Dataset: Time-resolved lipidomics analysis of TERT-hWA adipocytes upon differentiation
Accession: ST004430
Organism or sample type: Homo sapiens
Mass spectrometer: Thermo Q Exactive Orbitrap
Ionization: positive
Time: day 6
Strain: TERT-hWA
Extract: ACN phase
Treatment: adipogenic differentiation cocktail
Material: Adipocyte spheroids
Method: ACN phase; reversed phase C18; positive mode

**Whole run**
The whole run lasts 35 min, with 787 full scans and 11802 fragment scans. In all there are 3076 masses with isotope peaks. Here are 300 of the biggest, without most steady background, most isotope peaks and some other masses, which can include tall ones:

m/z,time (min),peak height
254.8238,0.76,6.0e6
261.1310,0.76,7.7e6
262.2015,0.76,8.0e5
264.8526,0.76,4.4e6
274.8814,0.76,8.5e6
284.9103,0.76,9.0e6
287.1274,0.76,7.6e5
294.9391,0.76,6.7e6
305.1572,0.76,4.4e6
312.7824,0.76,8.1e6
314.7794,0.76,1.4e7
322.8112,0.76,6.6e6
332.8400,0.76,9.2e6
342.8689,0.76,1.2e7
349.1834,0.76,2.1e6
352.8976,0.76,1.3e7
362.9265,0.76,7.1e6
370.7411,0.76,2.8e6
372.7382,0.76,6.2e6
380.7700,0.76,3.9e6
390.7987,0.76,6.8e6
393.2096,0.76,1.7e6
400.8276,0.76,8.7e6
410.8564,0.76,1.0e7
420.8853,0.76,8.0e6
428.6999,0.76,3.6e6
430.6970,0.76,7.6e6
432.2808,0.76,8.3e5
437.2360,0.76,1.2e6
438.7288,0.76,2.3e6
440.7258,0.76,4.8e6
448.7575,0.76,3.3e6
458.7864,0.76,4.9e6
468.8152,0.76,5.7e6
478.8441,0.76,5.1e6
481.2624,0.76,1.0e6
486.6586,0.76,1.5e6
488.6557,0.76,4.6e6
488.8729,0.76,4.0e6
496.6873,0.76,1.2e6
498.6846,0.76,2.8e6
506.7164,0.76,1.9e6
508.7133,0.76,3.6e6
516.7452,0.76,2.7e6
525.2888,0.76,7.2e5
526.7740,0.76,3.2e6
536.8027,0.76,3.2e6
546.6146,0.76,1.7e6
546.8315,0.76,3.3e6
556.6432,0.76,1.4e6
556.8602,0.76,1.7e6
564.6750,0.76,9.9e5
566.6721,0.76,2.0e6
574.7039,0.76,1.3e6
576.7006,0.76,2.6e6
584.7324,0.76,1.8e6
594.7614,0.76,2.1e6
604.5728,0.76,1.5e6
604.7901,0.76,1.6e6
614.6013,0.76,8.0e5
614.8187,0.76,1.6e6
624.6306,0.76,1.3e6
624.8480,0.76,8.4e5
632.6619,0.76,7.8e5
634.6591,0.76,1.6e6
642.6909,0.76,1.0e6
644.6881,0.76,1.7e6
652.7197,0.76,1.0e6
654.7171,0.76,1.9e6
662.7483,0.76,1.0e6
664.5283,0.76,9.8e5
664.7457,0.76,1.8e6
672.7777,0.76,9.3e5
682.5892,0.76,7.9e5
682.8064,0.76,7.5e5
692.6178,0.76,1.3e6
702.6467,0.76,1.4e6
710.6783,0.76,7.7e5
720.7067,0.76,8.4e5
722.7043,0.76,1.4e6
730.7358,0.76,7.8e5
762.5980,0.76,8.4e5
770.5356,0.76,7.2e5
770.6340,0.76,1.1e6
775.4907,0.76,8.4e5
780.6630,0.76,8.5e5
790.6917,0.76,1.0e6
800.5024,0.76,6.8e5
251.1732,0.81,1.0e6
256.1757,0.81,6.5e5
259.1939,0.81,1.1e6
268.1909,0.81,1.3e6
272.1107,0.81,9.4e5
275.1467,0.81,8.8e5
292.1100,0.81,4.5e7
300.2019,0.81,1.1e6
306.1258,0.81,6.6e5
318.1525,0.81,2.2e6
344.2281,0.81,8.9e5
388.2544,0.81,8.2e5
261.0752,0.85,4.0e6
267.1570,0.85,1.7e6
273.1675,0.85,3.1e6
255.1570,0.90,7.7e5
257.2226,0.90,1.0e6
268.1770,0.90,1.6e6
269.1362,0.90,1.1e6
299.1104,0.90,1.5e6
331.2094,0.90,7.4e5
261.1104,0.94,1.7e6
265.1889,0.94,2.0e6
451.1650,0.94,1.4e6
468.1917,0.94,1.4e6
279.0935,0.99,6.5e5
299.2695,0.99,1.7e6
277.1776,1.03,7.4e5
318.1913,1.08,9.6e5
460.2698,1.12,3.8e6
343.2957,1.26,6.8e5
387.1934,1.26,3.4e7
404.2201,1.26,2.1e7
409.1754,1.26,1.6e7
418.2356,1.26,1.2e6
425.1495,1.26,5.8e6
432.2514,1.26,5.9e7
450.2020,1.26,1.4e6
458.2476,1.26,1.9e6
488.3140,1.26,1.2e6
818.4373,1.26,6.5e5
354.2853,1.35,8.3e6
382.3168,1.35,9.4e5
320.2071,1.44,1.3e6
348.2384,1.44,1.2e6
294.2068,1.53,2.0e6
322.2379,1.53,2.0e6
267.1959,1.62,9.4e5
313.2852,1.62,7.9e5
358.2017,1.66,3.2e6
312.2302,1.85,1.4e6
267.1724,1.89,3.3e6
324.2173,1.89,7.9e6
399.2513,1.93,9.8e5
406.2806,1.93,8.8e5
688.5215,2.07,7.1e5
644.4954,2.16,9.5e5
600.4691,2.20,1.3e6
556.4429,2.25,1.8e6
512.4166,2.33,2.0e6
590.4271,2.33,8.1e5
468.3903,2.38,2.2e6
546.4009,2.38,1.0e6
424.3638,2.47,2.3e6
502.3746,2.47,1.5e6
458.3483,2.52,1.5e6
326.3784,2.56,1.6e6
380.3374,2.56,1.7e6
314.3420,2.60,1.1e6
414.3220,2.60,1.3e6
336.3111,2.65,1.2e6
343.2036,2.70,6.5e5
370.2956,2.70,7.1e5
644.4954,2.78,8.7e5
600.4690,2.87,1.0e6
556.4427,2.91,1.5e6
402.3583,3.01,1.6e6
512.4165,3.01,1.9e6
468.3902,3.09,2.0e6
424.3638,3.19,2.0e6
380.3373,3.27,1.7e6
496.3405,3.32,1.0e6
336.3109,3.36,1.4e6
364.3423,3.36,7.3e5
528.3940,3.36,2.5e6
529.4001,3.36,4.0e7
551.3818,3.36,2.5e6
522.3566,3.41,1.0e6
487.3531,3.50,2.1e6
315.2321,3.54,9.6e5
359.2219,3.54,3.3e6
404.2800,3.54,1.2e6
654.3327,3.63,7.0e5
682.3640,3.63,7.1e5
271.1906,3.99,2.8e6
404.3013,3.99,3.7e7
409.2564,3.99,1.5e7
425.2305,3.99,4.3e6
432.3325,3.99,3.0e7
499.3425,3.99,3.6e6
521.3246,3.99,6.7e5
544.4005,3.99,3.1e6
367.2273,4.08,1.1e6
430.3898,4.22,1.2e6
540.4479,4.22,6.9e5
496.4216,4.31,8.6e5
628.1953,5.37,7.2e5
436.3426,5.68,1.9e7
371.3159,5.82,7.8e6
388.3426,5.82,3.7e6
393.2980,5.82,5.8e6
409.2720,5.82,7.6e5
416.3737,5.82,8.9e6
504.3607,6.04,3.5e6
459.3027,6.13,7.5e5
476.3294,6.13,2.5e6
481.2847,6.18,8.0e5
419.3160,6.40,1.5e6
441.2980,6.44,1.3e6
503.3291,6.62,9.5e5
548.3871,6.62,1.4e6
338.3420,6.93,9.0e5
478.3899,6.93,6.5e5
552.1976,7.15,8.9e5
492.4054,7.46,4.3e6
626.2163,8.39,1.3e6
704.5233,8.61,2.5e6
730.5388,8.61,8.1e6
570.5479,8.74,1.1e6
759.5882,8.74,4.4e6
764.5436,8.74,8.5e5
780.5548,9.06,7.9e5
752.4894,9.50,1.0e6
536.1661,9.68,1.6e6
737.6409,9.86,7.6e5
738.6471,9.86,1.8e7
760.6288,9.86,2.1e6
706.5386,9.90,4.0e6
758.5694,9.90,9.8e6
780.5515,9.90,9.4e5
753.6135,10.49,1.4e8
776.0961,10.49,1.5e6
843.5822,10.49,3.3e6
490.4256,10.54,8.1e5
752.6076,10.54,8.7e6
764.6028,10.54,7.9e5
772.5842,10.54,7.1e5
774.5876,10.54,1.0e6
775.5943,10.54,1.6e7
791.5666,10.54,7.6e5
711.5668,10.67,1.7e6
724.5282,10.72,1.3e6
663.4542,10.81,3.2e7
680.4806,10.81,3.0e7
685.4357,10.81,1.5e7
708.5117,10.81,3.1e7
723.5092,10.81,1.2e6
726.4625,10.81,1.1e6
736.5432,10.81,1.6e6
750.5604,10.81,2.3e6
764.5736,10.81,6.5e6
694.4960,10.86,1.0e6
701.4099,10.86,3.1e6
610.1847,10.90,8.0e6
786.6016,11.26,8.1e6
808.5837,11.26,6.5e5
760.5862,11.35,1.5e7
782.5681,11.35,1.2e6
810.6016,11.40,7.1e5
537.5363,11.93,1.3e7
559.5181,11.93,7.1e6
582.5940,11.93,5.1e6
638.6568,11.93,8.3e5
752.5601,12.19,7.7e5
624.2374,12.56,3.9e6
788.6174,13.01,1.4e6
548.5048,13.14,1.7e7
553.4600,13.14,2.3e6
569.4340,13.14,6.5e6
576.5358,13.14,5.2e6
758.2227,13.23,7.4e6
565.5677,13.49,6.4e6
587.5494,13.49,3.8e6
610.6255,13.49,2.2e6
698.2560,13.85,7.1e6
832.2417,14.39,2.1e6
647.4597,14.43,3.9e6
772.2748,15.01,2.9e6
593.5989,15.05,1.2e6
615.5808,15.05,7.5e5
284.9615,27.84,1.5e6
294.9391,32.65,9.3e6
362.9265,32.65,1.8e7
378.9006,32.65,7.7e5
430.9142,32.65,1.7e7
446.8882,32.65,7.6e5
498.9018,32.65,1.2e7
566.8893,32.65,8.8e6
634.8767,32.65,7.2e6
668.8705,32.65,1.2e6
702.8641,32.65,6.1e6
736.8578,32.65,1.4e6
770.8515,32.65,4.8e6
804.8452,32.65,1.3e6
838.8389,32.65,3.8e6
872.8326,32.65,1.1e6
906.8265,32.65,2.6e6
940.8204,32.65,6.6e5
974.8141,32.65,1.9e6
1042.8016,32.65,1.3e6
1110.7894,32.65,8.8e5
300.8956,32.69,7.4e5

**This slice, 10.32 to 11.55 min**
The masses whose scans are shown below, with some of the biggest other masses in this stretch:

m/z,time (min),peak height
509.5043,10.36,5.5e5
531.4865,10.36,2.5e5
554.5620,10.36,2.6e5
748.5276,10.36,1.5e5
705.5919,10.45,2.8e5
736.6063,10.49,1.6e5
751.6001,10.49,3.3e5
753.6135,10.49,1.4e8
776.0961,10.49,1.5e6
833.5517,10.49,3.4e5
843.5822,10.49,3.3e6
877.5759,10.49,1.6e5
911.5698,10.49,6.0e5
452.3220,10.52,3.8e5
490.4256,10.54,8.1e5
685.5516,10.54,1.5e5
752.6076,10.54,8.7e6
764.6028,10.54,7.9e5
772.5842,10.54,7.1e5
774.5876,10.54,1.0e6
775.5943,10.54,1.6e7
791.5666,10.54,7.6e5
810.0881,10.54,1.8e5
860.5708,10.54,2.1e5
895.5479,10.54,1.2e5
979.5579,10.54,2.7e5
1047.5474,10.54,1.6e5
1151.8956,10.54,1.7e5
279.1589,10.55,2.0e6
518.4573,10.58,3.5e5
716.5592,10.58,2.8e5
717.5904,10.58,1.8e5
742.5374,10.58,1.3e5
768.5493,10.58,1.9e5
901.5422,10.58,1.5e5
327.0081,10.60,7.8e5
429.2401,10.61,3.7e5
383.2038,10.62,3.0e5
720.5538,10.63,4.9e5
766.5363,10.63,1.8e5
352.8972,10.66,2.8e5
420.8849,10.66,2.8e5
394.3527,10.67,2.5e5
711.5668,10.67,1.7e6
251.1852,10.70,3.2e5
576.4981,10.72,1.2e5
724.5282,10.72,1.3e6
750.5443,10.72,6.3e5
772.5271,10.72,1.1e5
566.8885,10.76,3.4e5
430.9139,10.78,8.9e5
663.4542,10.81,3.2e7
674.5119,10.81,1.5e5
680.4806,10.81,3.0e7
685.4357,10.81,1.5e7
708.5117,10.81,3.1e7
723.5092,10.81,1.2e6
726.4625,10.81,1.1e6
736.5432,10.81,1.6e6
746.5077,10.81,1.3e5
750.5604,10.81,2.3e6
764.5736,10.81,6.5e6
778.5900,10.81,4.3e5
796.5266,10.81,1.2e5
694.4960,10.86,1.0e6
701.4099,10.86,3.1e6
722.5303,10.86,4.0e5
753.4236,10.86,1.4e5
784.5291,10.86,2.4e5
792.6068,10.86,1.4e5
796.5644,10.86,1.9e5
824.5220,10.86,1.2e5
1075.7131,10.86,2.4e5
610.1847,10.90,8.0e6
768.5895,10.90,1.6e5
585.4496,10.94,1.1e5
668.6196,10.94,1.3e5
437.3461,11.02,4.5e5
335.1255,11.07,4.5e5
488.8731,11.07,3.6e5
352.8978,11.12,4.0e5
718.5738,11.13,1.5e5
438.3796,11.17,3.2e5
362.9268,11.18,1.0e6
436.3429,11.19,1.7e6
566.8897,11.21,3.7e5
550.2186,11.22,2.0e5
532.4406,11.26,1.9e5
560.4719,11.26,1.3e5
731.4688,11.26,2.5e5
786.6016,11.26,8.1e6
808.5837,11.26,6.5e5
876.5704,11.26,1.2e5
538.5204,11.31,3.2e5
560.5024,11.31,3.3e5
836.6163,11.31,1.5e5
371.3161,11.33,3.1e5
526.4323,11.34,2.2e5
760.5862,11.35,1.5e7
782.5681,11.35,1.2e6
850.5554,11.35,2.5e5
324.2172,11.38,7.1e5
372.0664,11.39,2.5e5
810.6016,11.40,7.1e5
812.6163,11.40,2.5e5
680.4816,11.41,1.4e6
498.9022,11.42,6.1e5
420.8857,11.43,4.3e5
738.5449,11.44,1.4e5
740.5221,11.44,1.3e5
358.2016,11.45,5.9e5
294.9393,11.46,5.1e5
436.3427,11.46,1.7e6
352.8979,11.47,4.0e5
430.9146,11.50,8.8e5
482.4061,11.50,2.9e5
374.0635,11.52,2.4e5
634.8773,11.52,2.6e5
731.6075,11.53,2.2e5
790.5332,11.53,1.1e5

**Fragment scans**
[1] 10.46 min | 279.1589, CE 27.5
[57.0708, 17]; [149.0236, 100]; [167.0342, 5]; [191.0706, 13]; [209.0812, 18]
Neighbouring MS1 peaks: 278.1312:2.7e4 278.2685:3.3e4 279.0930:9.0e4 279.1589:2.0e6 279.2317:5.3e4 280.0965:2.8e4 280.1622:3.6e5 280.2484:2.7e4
C16H23O4+; most likely C16H22O4 as [M+H]+. No structure assigned.
Chance of each structure for C16H22O4 [M+H]+:
2-O-pentan-2-yl 1-O-propyl benzene-1,2-dicarboxylate, CCCOC(=O)c1ccccc1C(=O)OC(C)CCC: 6%
Dibutyl phthalate, CCCCOC(=O)c1ccccc1C(=O)OCCCC: 4%
Diisobutyl phthalate, CC(C)COC(=O)c1ccccc1C(=O)OCC(C)C: 3%
not listed: 87%
Annotated peaks:
209.0812 C11H13O4+
191.0706 C11H11O3+
167.0342 C8H7O4+
149.0236 C8H5O3+
57.0708 C4H9+

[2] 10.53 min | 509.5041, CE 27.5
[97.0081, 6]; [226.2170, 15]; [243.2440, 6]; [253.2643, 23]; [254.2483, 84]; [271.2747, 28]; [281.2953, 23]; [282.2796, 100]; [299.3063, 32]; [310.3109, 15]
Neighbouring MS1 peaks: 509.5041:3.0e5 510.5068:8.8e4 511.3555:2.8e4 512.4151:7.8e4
C32H65N2O2+; most likely C32H64N2O2 as [M+H]+. No structure assigned.
Chance of each structure for C32H64N2O2 [M+H]+:
N-[2-(tetradecanoylamino)ethyl]hexadecanamide, CCCCCCCCCCCCCCCC(=O)NCCNC(=O)CCCCCCCCCCCCC: 50%
not listed: 50%
Annotated peaks:
310.3109 C20H40NO+
299.3063 C18H39N2O+
282.2796 C18H36NO+
281.2953 C18H37N2+
271.2747 C16H35N2O+
254.2483 C16H32NO+
253.2643 C16H33N2+
243.2440 C14H31N2O+
226.2170 C14H28NO+

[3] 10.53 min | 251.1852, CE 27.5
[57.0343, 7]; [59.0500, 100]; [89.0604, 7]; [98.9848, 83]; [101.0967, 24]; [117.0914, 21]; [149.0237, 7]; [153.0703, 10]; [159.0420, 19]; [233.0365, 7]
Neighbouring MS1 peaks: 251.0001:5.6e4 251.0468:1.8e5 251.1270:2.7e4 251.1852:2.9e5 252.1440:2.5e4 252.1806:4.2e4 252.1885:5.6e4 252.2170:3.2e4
C12H27O5+; most likely C12H26O5 as [M+H]+. No structure assigned. Likely class: Organooxygen compounds.
Chance of each structure for C12H26O5 [M+H]+:
Tetrapropylene glycol, CC(O)COC(C)COC(C)COC(C)CO: 31%
1-[2-[2-(2-hydroxypropoxy)propoxy]propoxy]propan-2-ol, CC(O)COCC(C)OCC(C)OCC(C)O: 6%
3-[3-[3-(3-hydroxypropoxy)propoxy]propoxy]propan-1-ol, OCCCOCCCOCCCOCCCO: 5%
CC(O)COC(C)COCC(C)OCC(C)O: 3%
not listed: 55%
Annotated peaks:
117.0914 C6H13O2+
101.0967 C6H13O+
89.0604 C4H9O2+
59.0500 C3H7O+
57.0343 C3H5O+

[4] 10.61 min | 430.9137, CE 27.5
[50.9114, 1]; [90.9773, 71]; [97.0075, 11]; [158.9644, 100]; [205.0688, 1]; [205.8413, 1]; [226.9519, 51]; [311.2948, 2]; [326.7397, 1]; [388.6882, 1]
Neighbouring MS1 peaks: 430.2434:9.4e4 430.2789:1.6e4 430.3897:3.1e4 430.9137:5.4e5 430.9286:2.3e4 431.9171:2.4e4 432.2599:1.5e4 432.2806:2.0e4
Reads as salt cluster ion.

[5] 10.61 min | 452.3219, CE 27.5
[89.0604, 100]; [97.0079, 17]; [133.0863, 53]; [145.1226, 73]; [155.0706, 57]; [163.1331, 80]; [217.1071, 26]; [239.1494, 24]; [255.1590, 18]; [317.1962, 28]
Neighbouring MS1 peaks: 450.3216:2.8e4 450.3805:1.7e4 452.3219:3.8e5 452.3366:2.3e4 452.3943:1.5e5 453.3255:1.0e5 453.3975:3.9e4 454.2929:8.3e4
Likely Bis[2-(2-butoxyethoxy)ethyl] hexandioate, CCCCOCCOCCOC(=O)CCCCC(=O)OCCOCCOCCCC (C22H42O8, [M+NH4]+).
Chance of each structure for C22H42O8 [M+NH4]+:
Bis[2-(2-butoxyethoxy)ethyl] hexandioate, CCCCOCCOCCOC(=O)CCCCC(=O)OCCOCCOCCCC: 72%
not listed: 28%
Annotated peaks:
239.1494 C10H23O6+
217.1071 C10H17O5+
163.1331 C8H19O3+ (*OCCOCCOCCCC)
155.0706 C8H11O3+
145.1226 C8H17O2+ (*CCOCCOCCCC)
133.0863 C6H13O3+
89.0604 C4H9O2+

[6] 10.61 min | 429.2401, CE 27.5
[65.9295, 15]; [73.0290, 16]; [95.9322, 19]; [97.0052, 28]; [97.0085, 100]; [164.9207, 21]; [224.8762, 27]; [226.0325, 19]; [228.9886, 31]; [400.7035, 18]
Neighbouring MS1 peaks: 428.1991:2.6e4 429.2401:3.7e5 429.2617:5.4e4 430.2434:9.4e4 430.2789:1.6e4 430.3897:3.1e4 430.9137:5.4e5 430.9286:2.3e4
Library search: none. No confident formula. By mass alone: 73.0290 C3H5O2+.

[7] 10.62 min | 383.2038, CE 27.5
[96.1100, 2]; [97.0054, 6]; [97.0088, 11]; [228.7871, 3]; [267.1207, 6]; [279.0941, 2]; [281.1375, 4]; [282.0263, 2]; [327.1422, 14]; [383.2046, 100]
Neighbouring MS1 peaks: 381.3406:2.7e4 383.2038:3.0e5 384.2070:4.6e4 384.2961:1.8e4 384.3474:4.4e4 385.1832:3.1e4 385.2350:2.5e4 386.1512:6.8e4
Likely Tributyl citrate, CCCCOC(=O)CC(O)(CC(=O)OCCCC)C(=O)OCCCC or a close isomer (C18H32O7, [M+Na]+).
Chance of each structure for C18H32O7 [M+Na]+:
Tributyl citrate, CCCCOC(=O)CC(O)(CC(=O)OCCCC)C(=O)OCCCC: 39%
tris(2-methylpropyl) 2-hydroxypropane-1,2,3-tricarboxylate, CC(C)COC(=O)CC(O)(CC(=O)OCC(C)C)C(=O)OCC(C)C: 7%
not listed: 54%
Annotated peaks:
383.2046 C18H32NaO7+ (precursor)
327.1422 C14H24NaO7+
281.1375 C13H22NaO5+
267.1207 C12H20NaO5+

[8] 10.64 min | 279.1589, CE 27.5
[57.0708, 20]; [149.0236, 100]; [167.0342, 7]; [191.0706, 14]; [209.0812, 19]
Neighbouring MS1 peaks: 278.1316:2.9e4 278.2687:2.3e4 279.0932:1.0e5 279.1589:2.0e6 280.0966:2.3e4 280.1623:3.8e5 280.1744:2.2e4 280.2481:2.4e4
C16H23O4+; most likely C16H22O4 as [M+H]+. No structure assigned.
Chance of each structure for C16H22O4 [M+H]+:
2-O-pentan-2-yl 1-O-propyl benzene-1,2-dicarboxylate, CCCOC(=O)c1ccccc1C(=O)OC(C)CCC: 6%
Dibutyl phthalate, CCCCOC(=O)c1ccccc1C(=O)OCCCC: 4%
Diisobutyl phthalate, CC(C)COC(=O)c1ccccc1C(=O)OCC(C)C: 3%
not listed: 87%
Annotated peaks:
209.0812 C11H13O4+
191.0706 C11H11O3+
167.0342 C8H7O4+
149.0236 C8H5O3+
57.0708 C4H9+

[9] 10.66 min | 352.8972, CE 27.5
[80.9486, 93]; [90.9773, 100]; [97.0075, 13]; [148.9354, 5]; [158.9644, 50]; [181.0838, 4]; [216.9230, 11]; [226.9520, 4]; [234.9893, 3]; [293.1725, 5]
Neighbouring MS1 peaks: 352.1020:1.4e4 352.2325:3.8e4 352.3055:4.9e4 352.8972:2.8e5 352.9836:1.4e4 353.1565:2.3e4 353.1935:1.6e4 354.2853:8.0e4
Reads as inorganic or metal-containing ion.

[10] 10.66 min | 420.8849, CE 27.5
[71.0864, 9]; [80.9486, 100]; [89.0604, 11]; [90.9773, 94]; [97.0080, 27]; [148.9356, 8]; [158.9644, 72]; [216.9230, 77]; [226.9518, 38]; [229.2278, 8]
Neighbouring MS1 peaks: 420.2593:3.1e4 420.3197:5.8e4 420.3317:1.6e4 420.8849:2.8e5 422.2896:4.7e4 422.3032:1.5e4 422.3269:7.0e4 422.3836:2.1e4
Reads as inorganic or metal-containing ion.

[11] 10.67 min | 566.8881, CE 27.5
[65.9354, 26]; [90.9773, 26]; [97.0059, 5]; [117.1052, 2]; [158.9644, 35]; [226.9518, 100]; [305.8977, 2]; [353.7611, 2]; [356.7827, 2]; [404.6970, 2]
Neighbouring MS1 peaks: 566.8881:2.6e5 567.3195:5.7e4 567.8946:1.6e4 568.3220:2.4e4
Reads as salt cluster ion.

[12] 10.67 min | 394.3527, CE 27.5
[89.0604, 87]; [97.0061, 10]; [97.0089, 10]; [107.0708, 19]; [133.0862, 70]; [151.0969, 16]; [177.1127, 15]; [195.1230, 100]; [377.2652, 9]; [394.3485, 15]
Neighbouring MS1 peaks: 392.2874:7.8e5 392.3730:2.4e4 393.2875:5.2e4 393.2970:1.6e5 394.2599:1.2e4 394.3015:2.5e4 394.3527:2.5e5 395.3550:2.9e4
C21H48NO5+; most likely C21H44O5 as [M+NH4]+. No structure assigned.
Chance of each structure for C21H44O5 [M+NH4]+:
2-[2-[2-(2-tridecoxyethoxy)ethoxy]ethoxy]ethanol, CCCCCCCCCCCCCOCCOCCOCCOCCO: 13%
2-[2-[2-(2-tridecan-7-yloxyethoxy)ethoxy]ethoxy]ethanol, CCCCCCC(CCCCCC)OCCOCCOCCOCCO: 6%
CCCCCCCCCCCC(C)OCCOCCOCCOCCO (in silico): 4%
not listed: 77%
Annotated peaks:
195.1230 C8H19O5+
151.0969 C6H15O4+
107.0708 C4H11O3+

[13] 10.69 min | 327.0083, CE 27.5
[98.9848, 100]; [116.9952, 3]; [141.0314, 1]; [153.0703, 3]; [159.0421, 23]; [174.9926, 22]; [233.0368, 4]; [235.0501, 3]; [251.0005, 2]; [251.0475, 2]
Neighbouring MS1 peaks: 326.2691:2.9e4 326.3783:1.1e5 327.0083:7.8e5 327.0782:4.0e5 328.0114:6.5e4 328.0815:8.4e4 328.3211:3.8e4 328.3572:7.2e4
Ion formula probably C9H19Cl3O4P+.

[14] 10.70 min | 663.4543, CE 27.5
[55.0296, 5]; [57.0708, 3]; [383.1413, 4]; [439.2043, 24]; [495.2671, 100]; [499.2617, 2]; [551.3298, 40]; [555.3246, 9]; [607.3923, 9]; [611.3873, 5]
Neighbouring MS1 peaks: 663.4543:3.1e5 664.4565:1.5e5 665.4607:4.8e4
Putatively Tris(2,4-di-tert-butylphenyl)phosphate (C42H63O4P, [M+H]+): CC(C)(C)c1ccc(OP(=O)(Oc2ccc(C(C)(C)C)cc2C(C)(C)C)Oc2ccc(C(C)(C)C)cc2C(C)(C)C)c(C(C)(C)C)c1.
Annotated peaks:
607.3923 C38H56O4P+
551.3298 C34H48O4P+
495.2671 C30H40O4P+
439.2043 C26H32O4P+
383.1413 C22H24O4P+

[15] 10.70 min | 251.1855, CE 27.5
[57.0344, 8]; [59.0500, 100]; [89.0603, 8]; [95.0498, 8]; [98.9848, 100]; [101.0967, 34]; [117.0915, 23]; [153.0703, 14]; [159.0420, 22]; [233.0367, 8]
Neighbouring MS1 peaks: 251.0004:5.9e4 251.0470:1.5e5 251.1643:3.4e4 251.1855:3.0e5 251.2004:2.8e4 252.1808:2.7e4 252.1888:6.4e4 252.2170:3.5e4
C12H27O5+; most likely C12H26O5 as [M+H]+. No structure assigned. Likely class: Organooxygen compounds.
Chance of each structure for C12H26O5 [M+H]+:
Tetrapropylene glycol, CC(O)COC(C)COC(C)COC(C)CO: 31%
1-[2-[2-(2-hydroxypropoxy)propoxy]propoxy]propan-2-ol, CC(O)COCC(C)OCC(C)OCC(C)O: 6%
3-[3-[3-(3-hydroxypropoxy)propoxy]propoxy]propan-1-ol, OCCCOCCCOCCCOCCCO: 5%
CC(O)COC(C)COCC(C)OCC(C)O: 3%
not listed: 55%
Annotated peaks:
117.0915 C6H13O2+
101.0967 C6H13O+
95.0498 C6H7O+
89.0603 C4H9O2+
59.0500 C3H7O+
57.0344 C3H5O+

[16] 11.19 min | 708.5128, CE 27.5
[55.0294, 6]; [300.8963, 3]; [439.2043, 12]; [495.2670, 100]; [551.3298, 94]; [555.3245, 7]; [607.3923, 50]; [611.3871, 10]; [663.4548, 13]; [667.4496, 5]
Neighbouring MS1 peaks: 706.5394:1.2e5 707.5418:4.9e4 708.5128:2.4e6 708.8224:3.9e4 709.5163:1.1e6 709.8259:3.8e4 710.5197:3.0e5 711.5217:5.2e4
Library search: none. No confident formula. Neutral losses: C2H7N to 663.4548. By mass alone: 55.0294 C2H3N2+.

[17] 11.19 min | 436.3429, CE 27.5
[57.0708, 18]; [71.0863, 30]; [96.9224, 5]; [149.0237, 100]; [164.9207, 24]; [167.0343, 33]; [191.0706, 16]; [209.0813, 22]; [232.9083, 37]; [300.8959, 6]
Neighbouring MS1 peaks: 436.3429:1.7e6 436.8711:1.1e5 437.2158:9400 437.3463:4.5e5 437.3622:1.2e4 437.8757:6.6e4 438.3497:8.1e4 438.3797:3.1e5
[M+NH4]+ of C26H42O4; a weak lead is Diisononyl phthalate, CC(C)CCCCCCOC(=O)c1ccccc1C(=O)OCCCCCCC(C)C or something close to it.
Chance of each structure for C26H42O4 [M+NH4]+:
Diisononyl phthalate, CC(C)CCCCCCOC(=O)c1ccccc1C(=O)OCCCCCCC(C)C: 27%
3-O-pentadecyl 1-O-propyl benzene-1,3-dicarboxylate, CCCCCCCCCCCCCCCOC(=O)c1cccc(C(=O)OCCC)c1: 3%
Dinonyl phthalate, CCCCCCCCCOC(=O)c1ccccc1C(=O)OCCCCCCCCC: 3%
Octyl decyl phthalate, CCCCCCCCCCOC(=O)c1ccccc1C(=O)OCCCCCCCC: 3%
not listed: 64%
Annotated peaks:
209.0813 C11H13O4+
191.0706 C11H11O3+
167.0343 C8H7O4+
149.0237 C8H5O3+
71.0863 C5H11+
57.0708 C4H9+

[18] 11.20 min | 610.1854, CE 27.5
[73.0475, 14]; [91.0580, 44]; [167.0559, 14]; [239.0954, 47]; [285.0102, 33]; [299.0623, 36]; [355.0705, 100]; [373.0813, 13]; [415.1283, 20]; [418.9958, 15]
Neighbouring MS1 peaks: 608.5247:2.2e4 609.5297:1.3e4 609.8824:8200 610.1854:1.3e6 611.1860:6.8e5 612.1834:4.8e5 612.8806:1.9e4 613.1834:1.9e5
Reads as siloxane background ion.

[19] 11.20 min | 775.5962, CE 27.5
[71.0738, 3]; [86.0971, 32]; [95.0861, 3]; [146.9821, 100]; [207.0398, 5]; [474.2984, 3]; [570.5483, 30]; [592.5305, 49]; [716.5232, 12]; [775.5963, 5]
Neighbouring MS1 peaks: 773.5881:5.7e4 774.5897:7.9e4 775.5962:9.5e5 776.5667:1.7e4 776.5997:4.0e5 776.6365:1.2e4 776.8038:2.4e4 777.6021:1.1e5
Ion formula probably C42H84N2O8P+. Another ion of the same compound would help confirm this.
Annotated peaks:
775.5963 C42H84N2O8P+ (precursor)
716.5232 C39H75NO8P+
592.5305 C37H70NO4+
570.5483 C35H72NO4+
207.0398 C9H7N2O4+
86.0971 C5H12N+

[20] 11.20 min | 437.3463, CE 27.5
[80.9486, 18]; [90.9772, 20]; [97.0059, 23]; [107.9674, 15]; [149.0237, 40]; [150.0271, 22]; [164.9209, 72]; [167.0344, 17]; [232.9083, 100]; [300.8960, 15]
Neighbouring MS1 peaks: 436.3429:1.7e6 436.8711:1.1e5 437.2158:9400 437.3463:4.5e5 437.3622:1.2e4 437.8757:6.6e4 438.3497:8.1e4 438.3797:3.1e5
Ion formula C26H46NO4+; adduct and structure open. The selected precursor is its M+1 isotope peak.

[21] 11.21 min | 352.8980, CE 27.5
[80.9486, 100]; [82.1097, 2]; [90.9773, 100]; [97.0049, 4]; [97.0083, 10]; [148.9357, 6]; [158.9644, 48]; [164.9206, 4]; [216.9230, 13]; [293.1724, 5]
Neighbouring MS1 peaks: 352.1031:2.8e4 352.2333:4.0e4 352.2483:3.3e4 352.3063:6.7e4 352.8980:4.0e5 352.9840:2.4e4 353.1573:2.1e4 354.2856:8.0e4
Reads as inorganic or metal-containing ion.

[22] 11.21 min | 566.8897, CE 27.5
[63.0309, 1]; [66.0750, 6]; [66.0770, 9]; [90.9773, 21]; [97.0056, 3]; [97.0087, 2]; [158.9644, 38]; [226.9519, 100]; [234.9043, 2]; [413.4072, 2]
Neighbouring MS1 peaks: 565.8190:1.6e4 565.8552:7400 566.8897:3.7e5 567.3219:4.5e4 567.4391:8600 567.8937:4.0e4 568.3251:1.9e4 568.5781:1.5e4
Reads as salt cluster ion.

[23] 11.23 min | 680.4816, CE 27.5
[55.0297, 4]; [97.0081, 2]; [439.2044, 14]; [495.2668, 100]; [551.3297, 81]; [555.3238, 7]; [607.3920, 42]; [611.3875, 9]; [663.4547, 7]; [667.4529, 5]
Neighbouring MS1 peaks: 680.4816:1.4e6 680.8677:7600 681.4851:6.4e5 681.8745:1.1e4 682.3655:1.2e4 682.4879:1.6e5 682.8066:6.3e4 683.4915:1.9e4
[M+NH4]+ of C42H63O4P; best candidate, uncertain: Tris(2,4-di-tert-butylphenyl)phosphate, CC(C)(C)c1ccc(OP(=O)(Oc2ccc(C(C)(C)C)cc2C(C)(C)C)Oc2ccc(C(C)(C)C)cc2C(C)(C)C)c(C(C)(C)C)c1.
Chance of each structure for C42H63O4P [M+NH4]+:
Tris(2,4-di-tert-butylphenyl)phosphate, CC(C)(C)c1ccc(OP(=O)(Oc2ccc(C(C)(C)C)cc2C(C)(C)C)Oc2ccc(C(C)(C)C)cc2C(C)(C)C)c(C(C)(C)C)c1: 64%
not listed: 36%
Annotated peaks:
663.4547 C42H64O4P+
607.3920 C38H56O4P+
551.3297 C34H48O4P+
495.2668 C30H40O4P+
439.2044 C26H32O4P+

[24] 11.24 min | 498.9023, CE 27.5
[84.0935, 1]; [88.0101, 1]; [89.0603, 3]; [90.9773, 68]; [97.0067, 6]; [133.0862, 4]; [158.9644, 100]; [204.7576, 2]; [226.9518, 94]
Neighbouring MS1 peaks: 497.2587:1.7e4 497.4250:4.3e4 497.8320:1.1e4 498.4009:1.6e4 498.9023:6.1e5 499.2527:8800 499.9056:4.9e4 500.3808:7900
Reads as salt cluster ion.

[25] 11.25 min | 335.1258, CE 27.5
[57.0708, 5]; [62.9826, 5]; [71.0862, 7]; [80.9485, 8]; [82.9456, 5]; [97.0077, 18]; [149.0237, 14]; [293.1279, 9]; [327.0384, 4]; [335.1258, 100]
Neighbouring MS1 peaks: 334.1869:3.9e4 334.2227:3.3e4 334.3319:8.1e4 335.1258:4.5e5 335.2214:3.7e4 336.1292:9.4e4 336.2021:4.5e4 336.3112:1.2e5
Ion formula C19H20NaO4+; adduct and structure open. Another ion of the same compound would help confirm this.

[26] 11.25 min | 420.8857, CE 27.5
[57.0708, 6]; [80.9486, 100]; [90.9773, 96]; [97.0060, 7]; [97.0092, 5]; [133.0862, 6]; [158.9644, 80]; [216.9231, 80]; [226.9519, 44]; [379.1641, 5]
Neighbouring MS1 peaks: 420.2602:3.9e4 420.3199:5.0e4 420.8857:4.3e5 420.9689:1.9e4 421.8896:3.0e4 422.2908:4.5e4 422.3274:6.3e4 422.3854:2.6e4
Reads as inorganic or metal-containing ion.

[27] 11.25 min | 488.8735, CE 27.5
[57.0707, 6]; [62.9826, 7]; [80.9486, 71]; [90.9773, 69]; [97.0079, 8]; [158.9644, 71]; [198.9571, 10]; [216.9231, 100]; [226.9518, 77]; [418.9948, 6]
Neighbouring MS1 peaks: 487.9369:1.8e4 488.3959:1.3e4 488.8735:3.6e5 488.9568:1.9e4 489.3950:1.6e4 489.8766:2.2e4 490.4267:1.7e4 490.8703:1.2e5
Reads as inorganic or metal-containing ion.

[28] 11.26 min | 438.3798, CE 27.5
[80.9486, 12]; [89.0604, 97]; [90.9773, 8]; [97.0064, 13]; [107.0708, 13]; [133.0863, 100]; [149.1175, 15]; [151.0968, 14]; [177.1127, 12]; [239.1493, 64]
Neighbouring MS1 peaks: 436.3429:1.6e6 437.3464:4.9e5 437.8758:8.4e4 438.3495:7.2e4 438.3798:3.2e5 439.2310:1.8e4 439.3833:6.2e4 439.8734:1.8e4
C23H52NO6+; most likely C23H48O6 as [M+NH4]+. No structure assigned.
Chance of each structure for C23H48O6 [M+NH4]+:
2-[2-[2-[2-(2-tridecoxyethoxy)ethoxy]ethoxy]ethoxy]ethanol, CCCCCCCCCCCCCOCCOCCOCCOCCOCCO: 13%
CCCCCCCCCCCC(C)OCCOCCOCCOCCOCCO (in silico): 8%
CCCCCCCC(CCCCC)OCCOCCOCCOCCOCCO: 3%
not listed: 76%
Annotated peaks:
239.1493 C10H23O6+
151.0968 C6H15O4+
149.1175 C7H17O3+
107.0708 C4H11O3+

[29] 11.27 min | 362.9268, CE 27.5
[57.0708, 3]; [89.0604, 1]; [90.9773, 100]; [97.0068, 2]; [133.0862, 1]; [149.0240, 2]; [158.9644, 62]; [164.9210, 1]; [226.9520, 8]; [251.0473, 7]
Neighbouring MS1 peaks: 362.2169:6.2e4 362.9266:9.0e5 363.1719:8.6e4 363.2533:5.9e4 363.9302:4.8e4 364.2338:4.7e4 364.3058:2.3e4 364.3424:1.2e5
Reads as salt cluster ion.

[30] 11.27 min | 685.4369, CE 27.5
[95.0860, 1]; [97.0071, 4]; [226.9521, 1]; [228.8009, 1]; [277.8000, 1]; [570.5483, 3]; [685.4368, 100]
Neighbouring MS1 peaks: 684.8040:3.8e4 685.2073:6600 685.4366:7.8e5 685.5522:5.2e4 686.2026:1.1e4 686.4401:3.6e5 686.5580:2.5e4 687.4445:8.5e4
This mass peaks at the same time as that of scan 14, and the two masses fit one molecule, C42H63O4P, as [M+H]+ there and [M+Na]+ here. That would make the ion C42H63NaO4P+.

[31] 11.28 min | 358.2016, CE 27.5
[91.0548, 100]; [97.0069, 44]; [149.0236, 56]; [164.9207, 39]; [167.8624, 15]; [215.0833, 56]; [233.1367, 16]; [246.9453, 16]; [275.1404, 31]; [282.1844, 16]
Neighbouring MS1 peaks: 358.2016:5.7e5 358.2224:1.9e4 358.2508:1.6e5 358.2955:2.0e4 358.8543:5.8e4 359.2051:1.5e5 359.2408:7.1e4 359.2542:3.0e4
Ion formula probably C21H28NO4+. This spectrum alone may not be enough to confirm it.

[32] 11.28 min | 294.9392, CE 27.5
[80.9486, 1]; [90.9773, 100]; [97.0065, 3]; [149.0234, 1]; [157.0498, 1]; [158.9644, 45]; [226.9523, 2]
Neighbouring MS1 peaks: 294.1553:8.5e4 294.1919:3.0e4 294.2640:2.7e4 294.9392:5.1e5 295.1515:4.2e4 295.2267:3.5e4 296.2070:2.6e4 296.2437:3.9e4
Reads as salt cluster ion.

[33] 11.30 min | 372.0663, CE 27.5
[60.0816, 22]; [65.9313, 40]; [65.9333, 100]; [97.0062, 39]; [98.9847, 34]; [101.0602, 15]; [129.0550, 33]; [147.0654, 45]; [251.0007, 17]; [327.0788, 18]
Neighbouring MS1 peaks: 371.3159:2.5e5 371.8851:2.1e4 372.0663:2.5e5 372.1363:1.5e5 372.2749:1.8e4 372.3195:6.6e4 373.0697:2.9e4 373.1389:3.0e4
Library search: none. No confident formula. By mass alone: 147.0654 C6H11O4+, 129.0550 C6H9O3+, 101.0602 C5H9O2+. The spectrum may be mixed.

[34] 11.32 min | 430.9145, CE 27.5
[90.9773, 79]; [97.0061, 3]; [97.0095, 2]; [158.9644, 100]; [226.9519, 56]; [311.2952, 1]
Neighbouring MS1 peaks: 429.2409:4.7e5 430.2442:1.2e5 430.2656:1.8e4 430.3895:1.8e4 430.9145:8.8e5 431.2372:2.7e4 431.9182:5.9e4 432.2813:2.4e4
Reads as salt cluster ion.

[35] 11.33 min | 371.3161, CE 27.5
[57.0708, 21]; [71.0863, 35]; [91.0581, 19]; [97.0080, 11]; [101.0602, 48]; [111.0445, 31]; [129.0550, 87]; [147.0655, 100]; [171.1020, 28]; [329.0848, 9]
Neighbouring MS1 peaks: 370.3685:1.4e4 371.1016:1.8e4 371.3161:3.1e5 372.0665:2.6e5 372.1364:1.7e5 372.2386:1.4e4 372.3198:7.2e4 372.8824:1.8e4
[M+H]+ of C22H42O4; best candidate, uncertain: Di(2-ethylhexyl) adipate, CCCCC(CC)COC(=O)CCCCC(=O)OCC(CC)CCCC. Likely class: Fatty Acyls.
Chance of each structure for C22H42O4 [M+H]+:
Di(2-ethylhexyl) adipate, CCCCC(CC)COC(=O)CCCCC(=O)OCC(CC)CCCC: 67%
Dioctyl adipate, CCCCCCCCOC(=O)CCCCC(=O)OCCCCCCCC: 8%
not listed: 25%
Annotated peaks:
171.1020 C9H15O3+
147.0655 C6H11O4+
129.0550 C6H9O3+
111.0445 C6H7O2+
101.0602 C5H9O2+
71.0863 C5H11+
57.0708 C4H9+

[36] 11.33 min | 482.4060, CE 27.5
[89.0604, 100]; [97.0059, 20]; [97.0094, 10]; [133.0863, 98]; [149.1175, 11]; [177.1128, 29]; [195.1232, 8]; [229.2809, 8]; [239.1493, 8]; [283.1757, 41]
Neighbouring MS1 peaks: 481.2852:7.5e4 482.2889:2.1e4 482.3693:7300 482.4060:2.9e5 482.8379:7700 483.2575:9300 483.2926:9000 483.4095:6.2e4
C25H56NO7+; most likely C25H52O7 as [M+NH4]+. No structure assigned. Likely class: Organooxygen compounds.
Chance of each structure for C25H52O7 [M+NH4]+:
CCCCCCCCCCCCCOCCOCCOCCOCCOCCOCCO: 27%
CCCCCCCCCCCC(C)OCCOCCOCCOCCOCCOCCO (in silico): 8%
not listed: 65%
Annotated peaks:
283.1757 C12H27O7+
239.1493 C10H23O6+
195.1232 C8H19O5+
149.1175 C7H17O3+

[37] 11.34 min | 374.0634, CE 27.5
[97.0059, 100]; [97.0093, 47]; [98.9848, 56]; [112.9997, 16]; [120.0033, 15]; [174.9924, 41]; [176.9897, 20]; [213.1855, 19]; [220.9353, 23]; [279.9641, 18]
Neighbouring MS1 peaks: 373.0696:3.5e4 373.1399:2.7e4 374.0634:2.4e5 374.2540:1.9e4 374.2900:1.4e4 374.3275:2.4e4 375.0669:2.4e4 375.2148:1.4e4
Reads as inorganic or metal-containing ion. A better scan would help confirm this.

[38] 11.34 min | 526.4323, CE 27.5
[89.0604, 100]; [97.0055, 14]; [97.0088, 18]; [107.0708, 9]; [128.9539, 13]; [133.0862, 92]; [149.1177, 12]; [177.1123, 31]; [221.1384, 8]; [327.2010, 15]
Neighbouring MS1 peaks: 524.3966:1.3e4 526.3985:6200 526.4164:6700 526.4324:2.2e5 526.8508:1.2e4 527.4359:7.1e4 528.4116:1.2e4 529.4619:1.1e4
C27H60NO8+; most likely C27H56O8 as [M+NH4]+. No structure assigned.
Chance of each structure for C27H56O8 [M+NH4]+:
CCCCCCCCCCCCCOCCOCCOCCOCCOCCOCCOCCO: 27%
CC(C)CCCCCCCCCCOCCOCCOCCOCCOCCOCCOCCO: 7%
CCCCCCCCCCCC(C)OCCOCCOCCOCCOCCOCCOCCO (in silico): 4%
not listed: 62%
Annotated peaks:
149.1177 C7H17O3+
107.0708 C4H11O3+

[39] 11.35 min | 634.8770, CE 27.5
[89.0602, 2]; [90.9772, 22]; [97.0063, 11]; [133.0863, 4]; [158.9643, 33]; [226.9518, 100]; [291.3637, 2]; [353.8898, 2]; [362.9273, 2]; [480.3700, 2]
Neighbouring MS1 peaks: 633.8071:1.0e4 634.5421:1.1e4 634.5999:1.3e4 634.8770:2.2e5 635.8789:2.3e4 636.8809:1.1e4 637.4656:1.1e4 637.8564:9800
Reads as salt cluster ion.

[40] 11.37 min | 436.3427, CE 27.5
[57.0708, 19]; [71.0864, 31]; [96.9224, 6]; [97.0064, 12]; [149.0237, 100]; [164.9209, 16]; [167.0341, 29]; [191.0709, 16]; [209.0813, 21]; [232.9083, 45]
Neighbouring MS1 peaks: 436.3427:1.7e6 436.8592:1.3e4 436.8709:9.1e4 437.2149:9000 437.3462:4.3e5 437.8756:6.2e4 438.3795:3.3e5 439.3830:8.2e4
[M+NH4]+ of C26H42O4; a weak lead is Diisononyl phthalate, CC(C)CCCCCCOC(=O)c1ccccc1C(=O)OCCCCCCC(C)C or something close to it.
Chance of each structure for C26H42O4 [M+NH4]+:
Diisononyl phthalate, CC(C)CCCCCCOC(=O)c1ccccc1C(=O)OCCCCCCC(C)C: 27%
3-O-pentadecyl 1-O-propyl benzene-1,3-dicarboxylate, CCCCCCCCCCCCCCCOC(=O)c1cccc(C(=O)OCCC)c1: 3%
Dinonyl phthalate, CCCCCCCCCOC(=O)c1ccccc1C(=O)OCCCCCCCCC: 3%
Octyl decyl phthalate, CCCCCCCCCCOC(=O)c1ccccc1C(=O)OCCCCCCCC: 3%
not listed: 64%
Annotated peaks:
209.0813 C11H13O4+
191.0709 C11H11O3+
167.0341 C8H7O4+
149.0237 C8H5O3+
71.0864 C5H11+
57.0708 C4H9+

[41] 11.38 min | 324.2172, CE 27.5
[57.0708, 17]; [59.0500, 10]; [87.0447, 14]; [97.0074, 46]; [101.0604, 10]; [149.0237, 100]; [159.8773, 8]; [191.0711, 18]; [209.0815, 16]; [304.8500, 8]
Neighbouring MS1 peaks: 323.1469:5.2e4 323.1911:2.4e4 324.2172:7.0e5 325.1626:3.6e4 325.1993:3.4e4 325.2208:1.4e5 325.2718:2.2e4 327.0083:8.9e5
C18H30NO4+; most likely C18H26O4 as [M+NH4]+. No structure assigned.
Chance of each structure for C18H26O4 [M+NH4]+:
2-O-heptyl 1-O-propyl benzene-1,2-dicarboxylate, CCCCCCCOC(=O)c1ccccc1C(=O)OCCC: 16%
CCCOC(=O)c1ccccc1C(=O)OC(C(C)C)C(C)C: 6%
4-O-heptyl 1-O-propyl benzene-1,4-dicarboxylate, CCCCCCCOC(=O)c1ccc(C(=O)OCCC)cc1: 5%
3-O-heptyl 1-O-propyl benzene-1,3-dicarboxylate, CCCCCCCOC(=O)c1cccc(C(=O)OCCC)c1: 3%
not listed: 70%
Annotated peaks:
209.0815 C11H13O4+
149.0237 C8H5O3+
101.0604 C5H9O2+
87.0447 C4H7O2+
59.0500 C3H7O+
57.0708 C4H9+

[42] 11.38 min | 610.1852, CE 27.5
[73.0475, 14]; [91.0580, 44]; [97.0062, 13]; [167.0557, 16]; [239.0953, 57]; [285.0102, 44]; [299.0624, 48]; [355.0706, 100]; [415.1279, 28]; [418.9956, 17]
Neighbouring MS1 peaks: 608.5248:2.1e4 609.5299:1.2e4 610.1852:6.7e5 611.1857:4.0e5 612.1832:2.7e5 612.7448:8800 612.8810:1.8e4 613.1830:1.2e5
Reads as siloxane background ion.

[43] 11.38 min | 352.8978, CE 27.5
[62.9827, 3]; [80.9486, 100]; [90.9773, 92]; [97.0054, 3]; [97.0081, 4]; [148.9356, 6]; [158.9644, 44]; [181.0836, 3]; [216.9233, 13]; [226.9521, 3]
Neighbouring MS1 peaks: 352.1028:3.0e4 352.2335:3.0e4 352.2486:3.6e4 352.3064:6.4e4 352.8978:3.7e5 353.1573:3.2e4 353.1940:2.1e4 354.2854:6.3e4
Reads as inorganic or metal-containing ion.

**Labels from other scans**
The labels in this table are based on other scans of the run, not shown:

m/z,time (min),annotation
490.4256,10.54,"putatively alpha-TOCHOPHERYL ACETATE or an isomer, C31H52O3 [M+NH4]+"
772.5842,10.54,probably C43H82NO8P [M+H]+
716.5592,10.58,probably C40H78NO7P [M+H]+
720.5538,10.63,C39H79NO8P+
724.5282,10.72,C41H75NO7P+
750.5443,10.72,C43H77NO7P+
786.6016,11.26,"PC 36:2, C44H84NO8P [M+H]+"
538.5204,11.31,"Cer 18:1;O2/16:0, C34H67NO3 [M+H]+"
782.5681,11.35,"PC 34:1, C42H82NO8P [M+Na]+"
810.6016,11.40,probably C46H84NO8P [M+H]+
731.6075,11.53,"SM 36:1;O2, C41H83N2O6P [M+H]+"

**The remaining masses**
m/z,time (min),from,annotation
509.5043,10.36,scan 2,probably C32H64N2O2 [M+H]+
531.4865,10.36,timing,probably [M+Na]+ of the molecule that gives 509.5043 (C32H64N2O2)
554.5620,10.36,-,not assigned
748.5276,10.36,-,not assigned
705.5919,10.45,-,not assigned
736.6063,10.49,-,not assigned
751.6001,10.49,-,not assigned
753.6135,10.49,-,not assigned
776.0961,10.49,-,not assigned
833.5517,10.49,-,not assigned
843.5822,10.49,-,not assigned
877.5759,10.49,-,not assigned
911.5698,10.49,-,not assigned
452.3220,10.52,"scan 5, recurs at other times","likely Bis[2-(2-butoxyethoxy)ethyl] hexandioate, C22H42O8 [M+NH4]+, usually a lab contaminant (perhaps background, or a peak's tail)"
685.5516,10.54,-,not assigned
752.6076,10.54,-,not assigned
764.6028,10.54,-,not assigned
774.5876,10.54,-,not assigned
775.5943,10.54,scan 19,tentatively C42H84N2O8P+
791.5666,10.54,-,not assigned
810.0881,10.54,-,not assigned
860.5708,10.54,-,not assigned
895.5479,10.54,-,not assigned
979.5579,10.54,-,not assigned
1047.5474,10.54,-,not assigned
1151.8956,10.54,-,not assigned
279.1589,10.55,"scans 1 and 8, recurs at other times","probably C16H22O4 [M+H]+ (perhaps background, or a peak's tail)"
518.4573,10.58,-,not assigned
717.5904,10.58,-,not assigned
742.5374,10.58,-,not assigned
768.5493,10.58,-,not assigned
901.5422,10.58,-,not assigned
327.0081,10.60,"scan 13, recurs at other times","tentatively C9H19Cl3O4P+ (perhaps background, or a peak's tail)"
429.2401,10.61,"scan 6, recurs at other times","not assigned (perhaps background, or a peak's tail)"
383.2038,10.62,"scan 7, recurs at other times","likely Tributyl citrate or an isomer, C18H32O7 [M+Na]+, usually a lab contaminant (perhaps background, or a peak's tail)"
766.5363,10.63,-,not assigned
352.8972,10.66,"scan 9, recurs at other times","probably an inorganic or metal-containing ion (perhaps background, or a peak's tail)"
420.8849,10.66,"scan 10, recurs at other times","probably an inorganic or metal-containing ion (perhaps background, or a peak's tail)"
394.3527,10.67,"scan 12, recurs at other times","probably C21H44O5 [M+NH4]+ (perhaps background, or a peak's tail)"
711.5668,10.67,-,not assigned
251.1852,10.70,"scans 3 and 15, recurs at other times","probably C12H26O5 [M+H]+ (perhaps background, or a peak's tail)"
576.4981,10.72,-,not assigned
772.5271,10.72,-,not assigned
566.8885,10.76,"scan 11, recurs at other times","probably a salt cluster ion (perhaps background, or a peak's tail)"
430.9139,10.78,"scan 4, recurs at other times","probably a salt cluster ion (perhaps background, or a peak's tail)"
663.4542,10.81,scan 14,"putatively Tris(2,4-di-tert-butylphenyl)phosphate, C42H63O4P [M+H]+, usually a lab contaminant"
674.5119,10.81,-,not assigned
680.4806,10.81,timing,"probably [M+NH4]+ of the molecule that gives 663.4542 (putatively Tris(2,4-di-tert-butylphenyl)phosphate), usually a lab contaminant"
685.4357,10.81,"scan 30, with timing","probably [M+Na]+ of the molecule that gives 663.4542 (putatively Tris(2,4-di-tert-butylphenyl)phosphate), usually a lab contaminant"
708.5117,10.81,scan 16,not assigned
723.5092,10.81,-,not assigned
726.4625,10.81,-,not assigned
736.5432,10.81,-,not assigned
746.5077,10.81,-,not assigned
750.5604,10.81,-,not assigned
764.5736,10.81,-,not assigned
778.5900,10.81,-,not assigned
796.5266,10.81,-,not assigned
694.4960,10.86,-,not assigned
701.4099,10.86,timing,"probably [M+K]+ of the molecule that gives 663.4542 (putatively Tris(2,4-di-tert-butylphenyl)phosphate), usually a lab contaminant"
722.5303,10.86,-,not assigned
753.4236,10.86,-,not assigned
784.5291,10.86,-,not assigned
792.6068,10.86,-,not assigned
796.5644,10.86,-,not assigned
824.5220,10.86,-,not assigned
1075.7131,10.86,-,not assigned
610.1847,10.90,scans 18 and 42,probably a siloxane background ion
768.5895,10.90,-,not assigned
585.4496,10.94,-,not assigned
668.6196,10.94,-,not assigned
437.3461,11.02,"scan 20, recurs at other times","perhaps an isotope peak of C26H46NO4+ (perhaps background, or a peak's tail)"
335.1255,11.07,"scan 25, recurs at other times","probably C19H20NaO4+ (perhaps background, or a peak's tail)"
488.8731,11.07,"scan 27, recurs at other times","probably an inorganic or metal-containing ion (perhaps background, or a peak's tail)"
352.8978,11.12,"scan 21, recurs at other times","probably an inorganic or metal-containing ion (perhaps background, or a peak's tail)"
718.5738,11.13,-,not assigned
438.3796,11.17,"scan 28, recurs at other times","probably C23H48O6 [M+NH4]+ (perhaps background, or a peak's tail)"
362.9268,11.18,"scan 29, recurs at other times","probably a salt cluster ion (perhaps background, or a peak's tail)"
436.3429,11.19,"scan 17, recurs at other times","tentatively Diisononyl phthalate or an isomer, C26H42O4 [M+NH4]+, usually a lab contaminant (perhaps background, or a peak's tail)"
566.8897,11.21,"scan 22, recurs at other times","probably a salt cluster ion (perhaps background, or a peak's tail)"
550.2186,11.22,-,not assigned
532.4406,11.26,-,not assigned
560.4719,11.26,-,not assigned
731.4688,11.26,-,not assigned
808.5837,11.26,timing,probably [M+Na]+ of the molecule that gives 786.6016 (PC 36:2)
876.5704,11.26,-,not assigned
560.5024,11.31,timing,probably [M+Na]+ of the molecule that gives 538.5204 (Cer 18:1;O2/16:0)
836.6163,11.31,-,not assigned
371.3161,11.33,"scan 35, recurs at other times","tentatively Di(2-ethylhexyl) adipate, C22H42O4 [M+H]+, usually a lab contaminant (perhaps background, or a peak's tail)"
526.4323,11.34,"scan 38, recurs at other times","probably C27H56O8 [M+NH4]+ (perhaps background, or a peak's tail)"
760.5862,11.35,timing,probably [M+H]+ of the molecule that gives 782.5681 (PC 34:1)
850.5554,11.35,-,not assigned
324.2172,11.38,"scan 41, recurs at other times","probably C18H26O4 [M+NH4]+ (perhaps background, or a peak's tail)"
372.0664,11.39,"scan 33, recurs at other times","not assigned (perhaps background, or a peak's tail)"
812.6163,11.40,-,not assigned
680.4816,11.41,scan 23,"tentatively Tris(2,4-di-tert-butylphenyl)phosphate, C42H63O4P [M+NH4]+, usually a lab contaminant"
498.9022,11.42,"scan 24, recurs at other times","probably a salt cluster ion (perhaps background, or a peak's tail)"
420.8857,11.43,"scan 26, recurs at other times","probably an inorganic or metal-containing ion (perhaps background, or a peak's tail)"
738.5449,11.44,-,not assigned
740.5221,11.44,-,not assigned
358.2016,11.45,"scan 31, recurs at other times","tentatively C21H28NO4+ (perhaps background, or a peak's tail)"
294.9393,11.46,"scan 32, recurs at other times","probably a salt cluster ion (perhaps background, or a peak's tail)"
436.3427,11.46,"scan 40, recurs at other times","tentatively Diisononyl phthalate or an isomer, C26H42O4 [M+NH4]+, usually a lab contaminant (perhaps background, or a peak's tail)"
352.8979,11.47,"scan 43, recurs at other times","probably an inorganic or metal-containing ion (perhaps background, or a peak's tail)"
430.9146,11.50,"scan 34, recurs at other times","probably a salt cluster ion (perhaps background, or a peak's tail)"
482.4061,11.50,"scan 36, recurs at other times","probably C25H52O7 [M+NH4]+ (perhaps background, or a peak's tail)"
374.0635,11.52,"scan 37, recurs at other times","probably an inorganic or metal-containing ion (perhaps background, or a peak's tail)"
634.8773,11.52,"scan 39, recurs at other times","probably a salt cluster ion (perhaps background, or a peak's tail)"
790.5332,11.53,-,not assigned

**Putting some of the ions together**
- At 10.36 min, 2 masses probably come from one molecule, C32H64N2O2: 509.5043 [M+H]+ and 531.4865 [M+Na]+.
- At 10.81 min, 4 masses probably come from one molecule, putatively Tris(2,4-di-tert-butylphenyl)phosphate (C42H63O4P), usually a lab contaminant: 663.4542 [M+H]+, 685.4357 [M+Na]+, 680.4806 [M+NH4]+ and 701.4099 [M+K]+.
- At 11.26 min, 2 masses probably come from one molecule, PC 36:2 (C44H84NO8P): 786.6016 [M+H]+ and 808.5837 [M+Na]+.
- At 11.31 min, 2 masses probably come from one molecule, Cer 18:1;O2/16:0 (C34H67NO3): 538.5204 [M+H]+ and 560.5024 [M+Na]+.
- At 11.35 min, 2 masses probably come from one molecule, PC 34:1 (C42H82NO8P): 782.5681 [M+Na]+ and 760.5862 [M+H]+.